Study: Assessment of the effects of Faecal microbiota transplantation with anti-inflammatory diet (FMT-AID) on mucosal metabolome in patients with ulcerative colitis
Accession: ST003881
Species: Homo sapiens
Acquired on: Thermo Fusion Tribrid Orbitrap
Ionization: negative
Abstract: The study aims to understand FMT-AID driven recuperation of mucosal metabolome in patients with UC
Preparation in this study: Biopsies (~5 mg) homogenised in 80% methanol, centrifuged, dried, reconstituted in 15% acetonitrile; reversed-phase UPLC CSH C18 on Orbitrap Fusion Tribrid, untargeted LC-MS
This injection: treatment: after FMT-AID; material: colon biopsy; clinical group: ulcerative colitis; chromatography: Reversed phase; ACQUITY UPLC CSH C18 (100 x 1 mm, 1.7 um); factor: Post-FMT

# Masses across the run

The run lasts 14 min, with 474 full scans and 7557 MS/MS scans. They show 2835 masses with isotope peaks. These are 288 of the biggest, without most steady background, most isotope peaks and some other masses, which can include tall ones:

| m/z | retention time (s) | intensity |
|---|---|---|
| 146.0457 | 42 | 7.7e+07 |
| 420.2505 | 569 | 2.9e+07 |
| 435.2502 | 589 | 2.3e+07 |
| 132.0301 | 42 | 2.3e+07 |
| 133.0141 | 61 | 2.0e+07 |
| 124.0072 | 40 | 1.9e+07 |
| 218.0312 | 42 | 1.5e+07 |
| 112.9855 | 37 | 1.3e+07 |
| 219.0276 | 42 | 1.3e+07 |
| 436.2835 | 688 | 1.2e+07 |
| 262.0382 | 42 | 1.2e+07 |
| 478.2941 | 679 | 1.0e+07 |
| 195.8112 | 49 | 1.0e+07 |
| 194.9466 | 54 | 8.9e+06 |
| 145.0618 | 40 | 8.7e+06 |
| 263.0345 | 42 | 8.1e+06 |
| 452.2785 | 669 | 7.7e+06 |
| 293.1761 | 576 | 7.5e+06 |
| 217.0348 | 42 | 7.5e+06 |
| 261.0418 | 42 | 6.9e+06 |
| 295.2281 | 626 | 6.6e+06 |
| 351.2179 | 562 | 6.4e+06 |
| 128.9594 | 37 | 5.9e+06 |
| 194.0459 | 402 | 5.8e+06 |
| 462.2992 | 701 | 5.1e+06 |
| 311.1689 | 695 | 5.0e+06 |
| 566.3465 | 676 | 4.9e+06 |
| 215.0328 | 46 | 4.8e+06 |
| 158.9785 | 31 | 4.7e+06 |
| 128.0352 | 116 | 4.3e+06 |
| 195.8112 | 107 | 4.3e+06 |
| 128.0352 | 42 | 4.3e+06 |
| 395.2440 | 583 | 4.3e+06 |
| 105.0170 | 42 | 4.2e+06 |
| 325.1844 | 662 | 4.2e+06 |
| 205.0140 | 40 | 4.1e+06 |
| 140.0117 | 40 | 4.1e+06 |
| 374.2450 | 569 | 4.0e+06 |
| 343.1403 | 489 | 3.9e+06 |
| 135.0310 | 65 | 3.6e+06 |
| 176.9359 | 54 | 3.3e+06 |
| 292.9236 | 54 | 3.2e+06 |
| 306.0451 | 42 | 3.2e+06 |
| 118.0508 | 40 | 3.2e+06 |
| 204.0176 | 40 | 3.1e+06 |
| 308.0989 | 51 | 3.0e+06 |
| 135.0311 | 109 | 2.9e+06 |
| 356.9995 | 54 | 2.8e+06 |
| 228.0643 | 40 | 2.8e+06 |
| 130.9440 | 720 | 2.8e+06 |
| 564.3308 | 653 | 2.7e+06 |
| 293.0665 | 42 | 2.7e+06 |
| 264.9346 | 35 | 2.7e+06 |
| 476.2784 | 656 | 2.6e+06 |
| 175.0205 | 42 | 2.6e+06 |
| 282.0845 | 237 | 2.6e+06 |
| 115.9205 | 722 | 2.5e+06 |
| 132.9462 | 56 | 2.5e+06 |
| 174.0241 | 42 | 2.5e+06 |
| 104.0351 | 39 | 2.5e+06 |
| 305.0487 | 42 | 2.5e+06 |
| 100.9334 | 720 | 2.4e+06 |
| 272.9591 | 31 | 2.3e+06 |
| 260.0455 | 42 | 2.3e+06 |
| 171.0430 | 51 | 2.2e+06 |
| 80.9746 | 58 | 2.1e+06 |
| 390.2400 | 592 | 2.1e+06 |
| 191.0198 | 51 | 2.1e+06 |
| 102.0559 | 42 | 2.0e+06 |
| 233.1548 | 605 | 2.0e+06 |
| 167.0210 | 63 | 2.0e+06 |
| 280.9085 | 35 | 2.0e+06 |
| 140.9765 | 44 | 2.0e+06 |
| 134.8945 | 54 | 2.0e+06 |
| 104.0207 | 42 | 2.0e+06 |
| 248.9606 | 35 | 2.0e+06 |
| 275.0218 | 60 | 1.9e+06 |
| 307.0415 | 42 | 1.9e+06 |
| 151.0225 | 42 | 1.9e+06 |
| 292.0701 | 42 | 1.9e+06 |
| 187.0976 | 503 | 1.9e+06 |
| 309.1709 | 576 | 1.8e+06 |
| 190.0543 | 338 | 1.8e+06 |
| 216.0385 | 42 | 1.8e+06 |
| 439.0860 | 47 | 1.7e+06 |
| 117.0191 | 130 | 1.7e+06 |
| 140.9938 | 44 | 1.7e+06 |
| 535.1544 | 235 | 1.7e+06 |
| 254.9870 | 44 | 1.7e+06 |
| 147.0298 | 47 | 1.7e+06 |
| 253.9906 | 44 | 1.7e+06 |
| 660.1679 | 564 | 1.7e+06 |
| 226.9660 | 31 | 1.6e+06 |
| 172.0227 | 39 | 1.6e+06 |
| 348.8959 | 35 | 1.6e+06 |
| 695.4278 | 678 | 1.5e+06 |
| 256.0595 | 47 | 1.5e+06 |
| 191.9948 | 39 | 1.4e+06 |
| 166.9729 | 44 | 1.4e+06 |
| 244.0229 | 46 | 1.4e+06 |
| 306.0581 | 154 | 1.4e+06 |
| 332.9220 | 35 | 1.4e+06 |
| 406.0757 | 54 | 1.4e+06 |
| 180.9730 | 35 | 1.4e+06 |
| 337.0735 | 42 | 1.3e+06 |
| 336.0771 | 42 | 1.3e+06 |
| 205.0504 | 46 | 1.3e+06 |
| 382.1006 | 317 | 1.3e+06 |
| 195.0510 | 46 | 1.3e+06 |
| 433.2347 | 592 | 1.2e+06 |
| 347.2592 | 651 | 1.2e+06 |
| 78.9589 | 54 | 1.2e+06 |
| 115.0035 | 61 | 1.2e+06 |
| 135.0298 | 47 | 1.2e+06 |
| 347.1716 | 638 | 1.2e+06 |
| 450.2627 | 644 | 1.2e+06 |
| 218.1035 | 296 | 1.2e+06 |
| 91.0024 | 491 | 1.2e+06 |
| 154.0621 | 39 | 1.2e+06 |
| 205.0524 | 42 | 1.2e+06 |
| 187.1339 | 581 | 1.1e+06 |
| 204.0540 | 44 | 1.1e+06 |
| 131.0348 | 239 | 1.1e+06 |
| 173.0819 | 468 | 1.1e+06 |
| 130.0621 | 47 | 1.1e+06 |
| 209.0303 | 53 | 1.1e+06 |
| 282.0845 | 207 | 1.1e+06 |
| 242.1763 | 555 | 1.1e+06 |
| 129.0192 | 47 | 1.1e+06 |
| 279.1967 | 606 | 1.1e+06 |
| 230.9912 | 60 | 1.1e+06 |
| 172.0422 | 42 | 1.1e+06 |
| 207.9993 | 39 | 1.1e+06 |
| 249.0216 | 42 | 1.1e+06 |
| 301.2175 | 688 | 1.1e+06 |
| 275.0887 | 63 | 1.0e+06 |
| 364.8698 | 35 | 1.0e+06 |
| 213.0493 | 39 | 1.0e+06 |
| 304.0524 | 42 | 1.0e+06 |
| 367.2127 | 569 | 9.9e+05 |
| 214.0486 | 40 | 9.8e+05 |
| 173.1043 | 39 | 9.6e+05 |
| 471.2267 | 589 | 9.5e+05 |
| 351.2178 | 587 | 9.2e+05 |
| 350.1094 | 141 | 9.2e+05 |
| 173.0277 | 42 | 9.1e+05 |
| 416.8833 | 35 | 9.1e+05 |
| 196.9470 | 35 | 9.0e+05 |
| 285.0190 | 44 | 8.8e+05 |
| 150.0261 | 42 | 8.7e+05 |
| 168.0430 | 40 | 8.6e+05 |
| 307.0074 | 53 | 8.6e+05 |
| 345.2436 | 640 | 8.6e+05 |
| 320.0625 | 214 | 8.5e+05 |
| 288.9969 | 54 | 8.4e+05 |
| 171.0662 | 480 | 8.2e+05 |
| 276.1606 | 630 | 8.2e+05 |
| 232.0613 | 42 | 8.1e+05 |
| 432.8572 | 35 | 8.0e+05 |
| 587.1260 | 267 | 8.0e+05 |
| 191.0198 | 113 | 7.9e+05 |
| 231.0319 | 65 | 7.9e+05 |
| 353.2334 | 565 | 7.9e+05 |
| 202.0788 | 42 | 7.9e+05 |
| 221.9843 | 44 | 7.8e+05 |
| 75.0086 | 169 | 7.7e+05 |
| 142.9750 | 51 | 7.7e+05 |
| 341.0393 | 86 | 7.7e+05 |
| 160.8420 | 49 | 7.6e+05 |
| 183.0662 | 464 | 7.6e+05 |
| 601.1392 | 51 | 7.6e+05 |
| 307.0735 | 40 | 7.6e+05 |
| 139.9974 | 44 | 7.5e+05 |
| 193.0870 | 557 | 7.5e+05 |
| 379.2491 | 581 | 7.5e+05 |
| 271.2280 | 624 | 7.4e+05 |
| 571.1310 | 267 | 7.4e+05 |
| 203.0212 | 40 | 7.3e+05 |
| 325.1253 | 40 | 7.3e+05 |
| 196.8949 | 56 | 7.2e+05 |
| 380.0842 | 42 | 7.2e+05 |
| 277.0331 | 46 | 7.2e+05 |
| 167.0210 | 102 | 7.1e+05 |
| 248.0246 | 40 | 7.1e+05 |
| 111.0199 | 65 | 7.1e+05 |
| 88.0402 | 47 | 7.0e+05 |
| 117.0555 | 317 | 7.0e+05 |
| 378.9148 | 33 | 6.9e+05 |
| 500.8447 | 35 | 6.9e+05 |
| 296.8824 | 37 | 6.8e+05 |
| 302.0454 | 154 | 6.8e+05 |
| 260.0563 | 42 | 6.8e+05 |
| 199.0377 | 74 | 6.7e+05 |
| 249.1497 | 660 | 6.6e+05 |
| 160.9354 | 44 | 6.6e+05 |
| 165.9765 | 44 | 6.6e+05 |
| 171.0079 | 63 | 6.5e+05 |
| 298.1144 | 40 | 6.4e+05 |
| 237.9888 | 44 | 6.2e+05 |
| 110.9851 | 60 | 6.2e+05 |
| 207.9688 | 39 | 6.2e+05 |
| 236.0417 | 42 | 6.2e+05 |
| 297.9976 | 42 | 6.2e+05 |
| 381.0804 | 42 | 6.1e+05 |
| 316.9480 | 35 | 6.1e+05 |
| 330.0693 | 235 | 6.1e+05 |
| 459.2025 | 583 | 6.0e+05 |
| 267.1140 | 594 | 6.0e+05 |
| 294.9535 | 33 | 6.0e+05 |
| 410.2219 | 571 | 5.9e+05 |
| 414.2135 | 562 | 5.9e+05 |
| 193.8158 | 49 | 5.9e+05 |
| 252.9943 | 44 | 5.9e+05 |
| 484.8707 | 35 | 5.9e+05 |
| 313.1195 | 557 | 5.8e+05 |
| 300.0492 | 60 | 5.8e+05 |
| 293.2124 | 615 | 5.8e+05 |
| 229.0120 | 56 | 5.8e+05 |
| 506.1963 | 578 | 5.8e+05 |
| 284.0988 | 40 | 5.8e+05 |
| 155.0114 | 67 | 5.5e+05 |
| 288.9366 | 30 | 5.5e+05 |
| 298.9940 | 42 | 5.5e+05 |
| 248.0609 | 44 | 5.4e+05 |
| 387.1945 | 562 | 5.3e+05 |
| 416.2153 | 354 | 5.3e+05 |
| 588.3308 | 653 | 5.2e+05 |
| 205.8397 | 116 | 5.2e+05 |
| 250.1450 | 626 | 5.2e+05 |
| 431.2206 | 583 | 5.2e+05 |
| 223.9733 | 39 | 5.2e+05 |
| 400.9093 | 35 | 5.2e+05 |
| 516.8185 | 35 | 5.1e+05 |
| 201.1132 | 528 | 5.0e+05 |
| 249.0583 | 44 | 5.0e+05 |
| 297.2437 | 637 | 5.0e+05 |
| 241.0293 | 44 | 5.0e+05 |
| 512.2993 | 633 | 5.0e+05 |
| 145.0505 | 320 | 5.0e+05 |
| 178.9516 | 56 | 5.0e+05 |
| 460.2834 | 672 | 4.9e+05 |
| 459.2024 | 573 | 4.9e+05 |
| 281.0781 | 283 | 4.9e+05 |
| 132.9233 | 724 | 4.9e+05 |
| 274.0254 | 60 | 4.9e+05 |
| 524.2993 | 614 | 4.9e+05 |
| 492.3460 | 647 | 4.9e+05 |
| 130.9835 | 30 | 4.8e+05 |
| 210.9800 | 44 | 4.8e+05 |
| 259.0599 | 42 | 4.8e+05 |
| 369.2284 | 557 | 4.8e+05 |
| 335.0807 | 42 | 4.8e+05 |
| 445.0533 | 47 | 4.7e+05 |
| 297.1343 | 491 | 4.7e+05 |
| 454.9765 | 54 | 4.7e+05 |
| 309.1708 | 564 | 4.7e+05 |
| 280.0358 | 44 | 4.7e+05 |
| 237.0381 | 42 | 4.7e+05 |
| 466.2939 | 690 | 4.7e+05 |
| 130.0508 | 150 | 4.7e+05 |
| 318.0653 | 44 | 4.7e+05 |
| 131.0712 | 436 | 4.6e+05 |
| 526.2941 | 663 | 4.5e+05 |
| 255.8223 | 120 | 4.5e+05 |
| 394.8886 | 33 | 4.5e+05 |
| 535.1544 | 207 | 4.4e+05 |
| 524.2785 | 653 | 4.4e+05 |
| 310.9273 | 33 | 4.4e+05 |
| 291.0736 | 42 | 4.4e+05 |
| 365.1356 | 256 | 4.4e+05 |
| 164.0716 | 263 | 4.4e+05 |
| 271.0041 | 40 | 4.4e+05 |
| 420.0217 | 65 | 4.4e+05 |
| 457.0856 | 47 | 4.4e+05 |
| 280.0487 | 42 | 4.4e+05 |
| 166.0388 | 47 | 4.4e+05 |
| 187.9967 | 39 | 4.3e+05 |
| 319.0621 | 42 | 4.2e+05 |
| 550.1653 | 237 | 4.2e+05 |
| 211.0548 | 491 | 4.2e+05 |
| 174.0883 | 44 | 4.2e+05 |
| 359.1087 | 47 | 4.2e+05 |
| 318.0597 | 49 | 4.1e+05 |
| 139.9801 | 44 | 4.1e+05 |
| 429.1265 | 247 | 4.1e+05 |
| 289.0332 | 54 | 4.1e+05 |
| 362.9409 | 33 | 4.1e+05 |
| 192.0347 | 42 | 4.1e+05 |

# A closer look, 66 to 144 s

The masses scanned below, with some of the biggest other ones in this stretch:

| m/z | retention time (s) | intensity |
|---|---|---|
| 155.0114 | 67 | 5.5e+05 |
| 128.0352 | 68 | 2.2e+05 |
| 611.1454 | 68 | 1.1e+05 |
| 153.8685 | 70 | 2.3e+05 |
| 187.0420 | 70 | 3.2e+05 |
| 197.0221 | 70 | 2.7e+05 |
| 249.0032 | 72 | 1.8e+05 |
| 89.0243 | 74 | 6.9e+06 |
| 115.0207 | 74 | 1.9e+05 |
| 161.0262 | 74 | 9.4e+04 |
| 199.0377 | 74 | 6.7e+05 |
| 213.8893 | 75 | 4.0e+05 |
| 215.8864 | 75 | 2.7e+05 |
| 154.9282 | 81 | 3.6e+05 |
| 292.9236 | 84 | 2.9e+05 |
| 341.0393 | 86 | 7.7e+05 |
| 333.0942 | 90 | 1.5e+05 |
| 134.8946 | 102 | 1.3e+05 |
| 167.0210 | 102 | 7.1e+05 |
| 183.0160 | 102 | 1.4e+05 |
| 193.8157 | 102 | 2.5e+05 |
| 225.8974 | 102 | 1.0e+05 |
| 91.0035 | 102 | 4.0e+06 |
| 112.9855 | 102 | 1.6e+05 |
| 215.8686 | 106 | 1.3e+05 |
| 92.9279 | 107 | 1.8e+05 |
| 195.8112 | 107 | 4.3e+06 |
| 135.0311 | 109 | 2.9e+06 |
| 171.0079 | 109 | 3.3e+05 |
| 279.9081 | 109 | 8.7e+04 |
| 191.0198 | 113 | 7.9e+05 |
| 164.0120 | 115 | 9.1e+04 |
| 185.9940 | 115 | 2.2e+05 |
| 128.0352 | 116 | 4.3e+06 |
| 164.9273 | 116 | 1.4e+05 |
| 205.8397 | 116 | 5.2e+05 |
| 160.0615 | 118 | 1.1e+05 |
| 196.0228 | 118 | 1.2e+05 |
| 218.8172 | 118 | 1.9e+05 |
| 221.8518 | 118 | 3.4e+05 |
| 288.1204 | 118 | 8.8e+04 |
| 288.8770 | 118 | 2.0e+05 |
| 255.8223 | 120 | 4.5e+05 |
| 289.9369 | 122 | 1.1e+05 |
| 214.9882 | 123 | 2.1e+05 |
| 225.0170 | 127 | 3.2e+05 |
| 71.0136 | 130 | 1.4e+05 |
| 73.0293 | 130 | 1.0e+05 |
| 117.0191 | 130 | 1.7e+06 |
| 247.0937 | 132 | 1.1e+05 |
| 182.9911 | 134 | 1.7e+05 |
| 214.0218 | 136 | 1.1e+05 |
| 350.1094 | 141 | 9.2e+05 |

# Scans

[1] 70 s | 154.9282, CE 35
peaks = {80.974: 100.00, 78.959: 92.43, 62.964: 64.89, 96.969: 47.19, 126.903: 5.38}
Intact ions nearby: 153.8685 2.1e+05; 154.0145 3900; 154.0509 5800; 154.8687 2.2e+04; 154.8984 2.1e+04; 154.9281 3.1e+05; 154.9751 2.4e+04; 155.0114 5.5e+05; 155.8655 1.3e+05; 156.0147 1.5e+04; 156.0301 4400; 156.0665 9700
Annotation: Reads as inorganic or metal-containing ion. The spectrum may be mixed.

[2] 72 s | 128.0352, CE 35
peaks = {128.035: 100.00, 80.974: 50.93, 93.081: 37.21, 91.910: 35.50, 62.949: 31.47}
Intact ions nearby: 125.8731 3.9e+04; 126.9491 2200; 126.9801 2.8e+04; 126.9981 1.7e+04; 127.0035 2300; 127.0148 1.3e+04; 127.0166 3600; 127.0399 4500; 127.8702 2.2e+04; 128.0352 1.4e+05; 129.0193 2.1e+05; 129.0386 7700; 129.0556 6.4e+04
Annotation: Tentative composition C5H6NO3-. Much of the strong signal is not assigned to this ion.

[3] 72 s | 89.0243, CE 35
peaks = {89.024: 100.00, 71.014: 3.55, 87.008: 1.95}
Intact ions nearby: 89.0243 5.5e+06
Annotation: Likely Lactic acid, CC(O)C(=O)O (C3H6O3, [M-H]-). This scan alone may not settle the call.
Structure candidates for C3H6O3 [M-H]-, most likely first: Lactic acid, CC(O)C(=O)O (0.78); Dihydroxyacetone, O=C(CO)CO (0.05); other (0.17)
Fragment ions: 71.014 C3H3O2- (loss of H2O); 89.024 precursor

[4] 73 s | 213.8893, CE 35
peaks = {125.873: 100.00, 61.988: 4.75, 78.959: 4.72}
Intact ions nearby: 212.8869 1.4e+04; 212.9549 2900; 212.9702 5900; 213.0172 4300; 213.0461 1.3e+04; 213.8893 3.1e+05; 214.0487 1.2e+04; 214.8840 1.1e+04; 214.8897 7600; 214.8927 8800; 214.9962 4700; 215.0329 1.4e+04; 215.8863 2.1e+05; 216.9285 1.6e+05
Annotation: Reads as inorganic or metal-containing ion.

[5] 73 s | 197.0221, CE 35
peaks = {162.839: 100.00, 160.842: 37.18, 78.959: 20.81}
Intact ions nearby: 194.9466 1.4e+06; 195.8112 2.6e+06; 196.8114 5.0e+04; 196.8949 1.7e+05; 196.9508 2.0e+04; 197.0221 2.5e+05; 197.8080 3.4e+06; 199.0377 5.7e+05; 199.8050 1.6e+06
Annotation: Reads as inorganic or metal-containing ion. The spectrum may be mixed.

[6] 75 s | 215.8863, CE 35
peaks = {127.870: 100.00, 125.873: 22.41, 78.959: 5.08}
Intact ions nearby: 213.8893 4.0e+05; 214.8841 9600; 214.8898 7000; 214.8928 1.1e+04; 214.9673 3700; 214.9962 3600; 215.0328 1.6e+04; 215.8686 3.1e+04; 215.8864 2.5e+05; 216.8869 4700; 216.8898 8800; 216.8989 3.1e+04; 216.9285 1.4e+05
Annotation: Reads as inorganic or metal-containing ion.

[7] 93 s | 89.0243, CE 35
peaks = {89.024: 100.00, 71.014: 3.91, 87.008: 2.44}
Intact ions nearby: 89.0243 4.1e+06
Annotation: [M-H]- of C3H6O3; best candidate, uncertain: Lactic acid, CC(O)C(=O)O. This scan alone may not settle the call.
Structure candidates for C3H6O3 [M-H]-, most likely first: Lactic acid, CC(O)C(=O)O (0.67); Dihydroxyacetone, O=C(CO)CO (0.07); other (0.26)
Fragment ions: 71.014 C3H3O2- (loss of H2O); 89.024 precursor

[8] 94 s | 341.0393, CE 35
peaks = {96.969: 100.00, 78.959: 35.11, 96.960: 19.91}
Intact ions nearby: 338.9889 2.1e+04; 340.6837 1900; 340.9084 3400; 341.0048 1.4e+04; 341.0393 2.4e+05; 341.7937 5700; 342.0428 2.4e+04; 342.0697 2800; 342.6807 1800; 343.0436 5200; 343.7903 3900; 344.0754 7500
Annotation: Reads as inorganic or metal-containing ion.

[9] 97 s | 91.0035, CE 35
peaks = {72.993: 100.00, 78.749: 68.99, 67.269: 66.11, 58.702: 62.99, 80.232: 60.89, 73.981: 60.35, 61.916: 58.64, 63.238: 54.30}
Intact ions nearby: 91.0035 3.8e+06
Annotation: Composition C2H3O4-; not identified further. This scan alone may not settle the call. Much of the strong signal is not assigned to this ion.

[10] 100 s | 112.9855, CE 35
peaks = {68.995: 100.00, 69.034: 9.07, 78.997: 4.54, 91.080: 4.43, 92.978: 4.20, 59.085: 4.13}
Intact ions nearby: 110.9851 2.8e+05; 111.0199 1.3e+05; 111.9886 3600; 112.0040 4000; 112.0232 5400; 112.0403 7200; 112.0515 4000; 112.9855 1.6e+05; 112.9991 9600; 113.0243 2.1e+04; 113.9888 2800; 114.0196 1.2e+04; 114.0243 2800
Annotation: [M-H]- of C2HF3O2; best candidate, uncertain: Trifluoroacetic acid, O=C(O)C(F)(F)F. Likely class: Carboxylic acids and derivatives.
Structure candidates for C2HF3O2 [M-H]-, most likely first: Trifluoroacetic acid, O=C(O)C(F)(F)F (0.53); other (0.47)
Fragment ions: 68.995 CF3- (loss of CO2)

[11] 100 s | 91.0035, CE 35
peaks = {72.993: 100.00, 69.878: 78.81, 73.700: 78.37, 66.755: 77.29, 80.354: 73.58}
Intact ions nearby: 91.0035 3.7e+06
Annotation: Composition C2H3O4-; not identified further. This scan alone may not settle the call. Much of the strong signal is not assigned to this ion.

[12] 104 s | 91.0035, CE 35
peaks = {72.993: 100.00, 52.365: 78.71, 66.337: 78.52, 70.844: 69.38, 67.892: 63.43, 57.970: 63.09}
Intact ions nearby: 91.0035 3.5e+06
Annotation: Composition C2H3O4-; not identified further. This scan alone may not settle the call. Much of the strong signal is not assigned to this ion.

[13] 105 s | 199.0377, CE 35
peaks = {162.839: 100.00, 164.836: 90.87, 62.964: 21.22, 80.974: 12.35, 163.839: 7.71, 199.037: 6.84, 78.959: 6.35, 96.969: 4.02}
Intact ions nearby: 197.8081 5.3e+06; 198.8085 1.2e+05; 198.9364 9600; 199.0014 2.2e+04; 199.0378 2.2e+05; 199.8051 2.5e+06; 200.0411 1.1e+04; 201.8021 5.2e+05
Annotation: Likely formula C5H13O6P ([M-H]-, ion C5H12O6P-). Much of the strong signal is not assigned to this ion.

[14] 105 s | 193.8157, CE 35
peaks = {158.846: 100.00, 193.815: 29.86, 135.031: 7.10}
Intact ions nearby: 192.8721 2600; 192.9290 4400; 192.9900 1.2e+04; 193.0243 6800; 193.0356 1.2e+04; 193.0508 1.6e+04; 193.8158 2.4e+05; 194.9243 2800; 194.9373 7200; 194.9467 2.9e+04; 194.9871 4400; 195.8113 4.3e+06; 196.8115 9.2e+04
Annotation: Reads as inorganic or metal-containing ion. This scan alone may not settle the call.

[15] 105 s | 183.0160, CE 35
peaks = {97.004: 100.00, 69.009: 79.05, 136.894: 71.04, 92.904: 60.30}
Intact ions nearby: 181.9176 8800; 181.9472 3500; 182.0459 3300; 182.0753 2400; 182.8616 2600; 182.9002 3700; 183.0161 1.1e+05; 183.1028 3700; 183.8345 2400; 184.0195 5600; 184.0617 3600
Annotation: Likely formula C5H4N4O4 ([M-H]-, ion C5H3N4O4-).
Structure candidates for C5H4N4O4 [M-H]-, most likely first: 5-Hydroxyisourate, O=C1N=C(O)C2(O)NC(O)=NC2=N1 (0.37); 1,3,6,8-Tetraazaspiro[4.4]nonane-2,4,7,9-tetrone, O=C1NC(=O)C2(N1)NC(=O)NC2=O (0.10); 7-hydroxy-3,9-dihydropurine-2,6,8-trione, O=c1[nH]c(=O)c2c([nH]1)[nH]c(=O)n2O (0.05); other (0.48)
Fragment ions: 69.009 C2HN2O- (loss of C3H2N2O3); 97.004 C3HN2O2- (loss of C2H2N2O2)

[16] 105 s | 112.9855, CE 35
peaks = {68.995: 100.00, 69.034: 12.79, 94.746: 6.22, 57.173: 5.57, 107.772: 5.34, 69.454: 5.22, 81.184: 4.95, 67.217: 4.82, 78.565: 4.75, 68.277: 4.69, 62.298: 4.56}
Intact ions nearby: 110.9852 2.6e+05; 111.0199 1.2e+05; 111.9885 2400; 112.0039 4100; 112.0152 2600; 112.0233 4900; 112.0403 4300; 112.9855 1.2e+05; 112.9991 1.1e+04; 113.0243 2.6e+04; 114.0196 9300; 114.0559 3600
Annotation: Likely Trifluoroacetic acid, O=C(O)C(F)(F)F (C2HF3O2, [M-H]-). Likely class: Carboxylic acids and derivatives. This scan alone may not settle the call.
Structure candidates for C2HF3O2 [M-H]-, most likely first: Trifluoroacetic acid, O=C(O)C(F)(F)F (0.72); other (0.28)
Fragment ions: 68.995 CF3- (loss of CO2)

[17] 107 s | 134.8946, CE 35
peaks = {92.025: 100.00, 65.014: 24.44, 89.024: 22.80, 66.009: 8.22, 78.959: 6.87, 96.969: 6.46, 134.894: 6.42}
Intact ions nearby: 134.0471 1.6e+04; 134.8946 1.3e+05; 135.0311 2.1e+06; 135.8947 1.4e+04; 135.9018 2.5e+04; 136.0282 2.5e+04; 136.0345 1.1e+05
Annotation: Formula: undetermined. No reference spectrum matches. The spectrum may be mixed.

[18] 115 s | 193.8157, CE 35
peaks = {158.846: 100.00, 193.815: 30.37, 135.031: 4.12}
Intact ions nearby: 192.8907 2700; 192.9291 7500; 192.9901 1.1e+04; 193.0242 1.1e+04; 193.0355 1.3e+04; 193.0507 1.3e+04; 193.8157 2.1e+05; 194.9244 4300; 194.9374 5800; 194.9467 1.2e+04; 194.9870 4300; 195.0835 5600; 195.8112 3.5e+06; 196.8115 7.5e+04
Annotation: Reads as inorganic or metal-containing ion.

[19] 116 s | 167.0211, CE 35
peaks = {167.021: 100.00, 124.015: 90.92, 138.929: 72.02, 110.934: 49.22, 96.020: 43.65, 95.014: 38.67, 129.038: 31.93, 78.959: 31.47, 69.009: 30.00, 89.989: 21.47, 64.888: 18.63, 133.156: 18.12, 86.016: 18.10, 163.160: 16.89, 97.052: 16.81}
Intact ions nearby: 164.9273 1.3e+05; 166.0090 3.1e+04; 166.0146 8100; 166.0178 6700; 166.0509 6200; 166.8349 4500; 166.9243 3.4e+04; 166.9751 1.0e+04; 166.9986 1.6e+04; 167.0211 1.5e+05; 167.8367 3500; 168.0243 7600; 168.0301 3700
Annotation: [M-H]- of C5H4N4O3; a weak lead is Uric acid, O=c1[nH]c(=O)c2[nH]c(O)nc2[nH]1 or something close to it.

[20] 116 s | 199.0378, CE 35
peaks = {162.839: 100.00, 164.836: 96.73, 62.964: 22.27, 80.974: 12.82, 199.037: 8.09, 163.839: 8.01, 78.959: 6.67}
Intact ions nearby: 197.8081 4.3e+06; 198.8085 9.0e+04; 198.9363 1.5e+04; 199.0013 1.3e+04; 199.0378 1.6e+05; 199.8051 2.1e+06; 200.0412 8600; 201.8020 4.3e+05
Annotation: Reads as inorganic or metal-containing ion.

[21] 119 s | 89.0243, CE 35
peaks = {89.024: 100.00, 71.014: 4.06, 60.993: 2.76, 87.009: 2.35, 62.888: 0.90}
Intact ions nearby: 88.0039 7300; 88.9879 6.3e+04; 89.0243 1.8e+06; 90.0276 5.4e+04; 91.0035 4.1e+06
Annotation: Likely Lactic acid, CC(O)C(=O)O (C3H6O3, [M-H]-).
Structure candidates for C3H6O3 [M-H]-, most likely first: Lactic acid, CC(O)C(=O)O (0.87); Dihydroxyacetone, O=C(CO)CO (0.06); other (0.07)
Fragment ions: 60.993 CHO3- (loss of C2H4); 71.014 C3H3O2- (loss of H2O); 89.024 precursor

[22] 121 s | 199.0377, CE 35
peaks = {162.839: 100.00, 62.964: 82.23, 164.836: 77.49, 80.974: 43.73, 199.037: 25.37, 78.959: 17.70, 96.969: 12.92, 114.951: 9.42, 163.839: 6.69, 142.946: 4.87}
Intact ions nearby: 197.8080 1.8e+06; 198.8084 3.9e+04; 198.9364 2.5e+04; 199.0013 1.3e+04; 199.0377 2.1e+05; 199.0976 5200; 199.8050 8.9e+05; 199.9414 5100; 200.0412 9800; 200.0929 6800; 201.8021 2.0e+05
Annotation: Likely formula C5H13O6P ([M-H]-, ion C5H12O6P-).

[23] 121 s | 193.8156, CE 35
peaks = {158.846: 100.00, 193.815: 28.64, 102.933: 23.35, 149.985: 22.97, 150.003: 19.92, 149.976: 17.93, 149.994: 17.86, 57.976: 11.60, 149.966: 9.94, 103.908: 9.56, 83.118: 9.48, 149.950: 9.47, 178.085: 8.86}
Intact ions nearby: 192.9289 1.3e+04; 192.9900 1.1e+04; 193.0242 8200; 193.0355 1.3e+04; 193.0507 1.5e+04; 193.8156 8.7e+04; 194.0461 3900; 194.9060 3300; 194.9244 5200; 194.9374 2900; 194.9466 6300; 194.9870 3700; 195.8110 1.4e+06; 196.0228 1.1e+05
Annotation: Reads as inorganic or metal-containing ion.

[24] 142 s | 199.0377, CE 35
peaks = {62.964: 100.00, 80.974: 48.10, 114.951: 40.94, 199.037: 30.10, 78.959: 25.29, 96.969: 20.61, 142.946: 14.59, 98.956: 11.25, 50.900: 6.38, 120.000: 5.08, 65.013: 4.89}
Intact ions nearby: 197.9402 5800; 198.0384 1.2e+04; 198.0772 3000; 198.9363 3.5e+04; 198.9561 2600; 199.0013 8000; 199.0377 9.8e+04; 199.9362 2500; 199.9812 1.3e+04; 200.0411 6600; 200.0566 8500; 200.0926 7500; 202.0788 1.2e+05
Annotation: Composition C5H12O6P-; not identified further. This scan alone may not settle the call.
Fragment ions: 78.959 O3P- (loss of C5H12O3); 80.974 H2O3P- (loss of C5H10O3); 96.969 H2O4P- (loss of C5H10O2); 199.037 precursor

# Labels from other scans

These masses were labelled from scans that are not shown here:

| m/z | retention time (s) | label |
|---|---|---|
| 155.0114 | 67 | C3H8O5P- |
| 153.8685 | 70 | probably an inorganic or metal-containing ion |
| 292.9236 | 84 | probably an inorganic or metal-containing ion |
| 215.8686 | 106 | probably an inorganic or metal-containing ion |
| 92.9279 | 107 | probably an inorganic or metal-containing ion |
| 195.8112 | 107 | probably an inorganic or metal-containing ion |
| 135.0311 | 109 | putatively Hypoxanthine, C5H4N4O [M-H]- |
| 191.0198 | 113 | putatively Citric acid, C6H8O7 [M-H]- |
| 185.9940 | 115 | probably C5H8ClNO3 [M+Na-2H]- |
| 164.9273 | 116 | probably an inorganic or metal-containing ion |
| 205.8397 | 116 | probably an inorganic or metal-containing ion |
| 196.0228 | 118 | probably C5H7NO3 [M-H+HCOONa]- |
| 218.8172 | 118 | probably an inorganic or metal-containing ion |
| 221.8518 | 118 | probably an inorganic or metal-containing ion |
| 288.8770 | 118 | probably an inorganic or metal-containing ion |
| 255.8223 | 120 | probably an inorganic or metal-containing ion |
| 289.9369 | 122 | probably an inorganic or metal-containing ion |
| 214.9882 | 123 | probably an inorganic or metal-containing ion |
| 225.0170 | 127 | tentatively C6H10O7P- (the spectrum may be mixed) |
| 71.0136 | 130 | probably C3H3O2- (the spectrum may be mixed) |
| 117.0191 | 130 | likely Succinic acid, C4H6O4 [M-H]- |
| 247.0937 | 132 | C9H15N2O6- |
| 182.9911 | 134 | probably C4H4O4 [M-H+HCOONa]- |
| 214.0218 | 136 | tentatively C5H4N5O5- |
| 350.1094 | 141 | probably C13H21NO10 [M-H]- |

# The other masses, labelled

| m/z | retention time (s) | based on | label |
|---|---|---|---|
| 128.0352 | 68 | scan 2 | tentatively C5H6NO3- (the spectrum may be mixed) |
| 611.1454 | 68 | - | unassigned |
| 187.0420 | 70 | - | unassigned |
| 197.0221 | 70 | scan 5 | probably an inorganic or metal-containing ion |
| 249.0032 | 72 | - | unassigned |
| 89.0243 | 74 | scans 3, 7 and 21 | likely Lactic acid, C3H6O3 [M-H]- |
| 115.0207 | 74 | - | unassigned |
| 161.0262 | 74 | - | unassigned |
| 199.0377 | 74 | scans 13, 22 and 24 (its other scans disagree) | probably C5H13O6P [M-H]- (the spectrum may be mixed) |
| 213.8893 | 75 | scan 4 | probably an inorganic or metal-containing ion |
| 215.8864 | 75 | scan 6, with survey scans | probably an isotope peak of 213.8893 |
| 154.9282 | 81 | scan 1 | probably an inorganic or metal-containing ion |
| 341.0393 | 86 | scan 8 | probably an inorganic or metal-containing ion |
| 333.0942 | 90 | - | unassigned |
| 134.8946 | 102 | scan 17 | unassigned |
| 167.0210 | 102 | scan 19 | tentatively Uric acid or an isomer, C5H4N4O3 [M-H]- |
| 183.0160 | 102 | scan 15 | probably C5H4N4O4 [M-H]- |
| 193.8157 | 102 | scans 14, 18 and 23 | probably an inorganic or metal-containing ion |
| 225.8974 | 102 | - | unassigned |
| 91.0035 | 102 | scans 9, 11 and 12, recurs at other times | probably C2H3O4- (the spectrum may be mixed) (perhaps background, or a peak's tail) |
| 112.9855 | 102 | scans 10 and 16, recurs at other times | likely Trifluoroacetic acid, C2HF3O2 [M-H]-, usually a lab contaminant (perhaps background, or a peak's tail) |
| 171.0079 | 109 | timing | probably [M+Cl]- of the molecule that gives 135.0311 (putatively Hypoxanthine) |
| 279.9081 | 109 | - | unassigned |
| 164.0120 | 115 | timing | probably [M-H]- of the molecule that gives 185.9940 (C5H8ClNO3) |
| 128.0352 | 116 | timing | probably [M-H]- of the molecule that gives 196.0228 (C5H7NO3) |
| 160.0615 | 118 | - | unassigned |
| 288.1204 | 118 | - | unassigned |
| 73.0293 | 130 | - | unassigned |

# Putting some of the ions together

- At 109 s, 2 masses probably come from one molecule, putatively Hypoxanthine (C5H4N4O): 135.0311 [M-H]- and 171.0079 [M+Cl]-.
- At 115 s, 2 masses probably come from one molecule, C5H8ClNO3: 185.9940 [M+Na-2H]- and 164.0120 [M-H]-.
- At 118 s, 2 masses probably come from one molecule, C5H7NO3: 196.0228 [M-H+HCOONa]- and 128.0352 [M-H]-.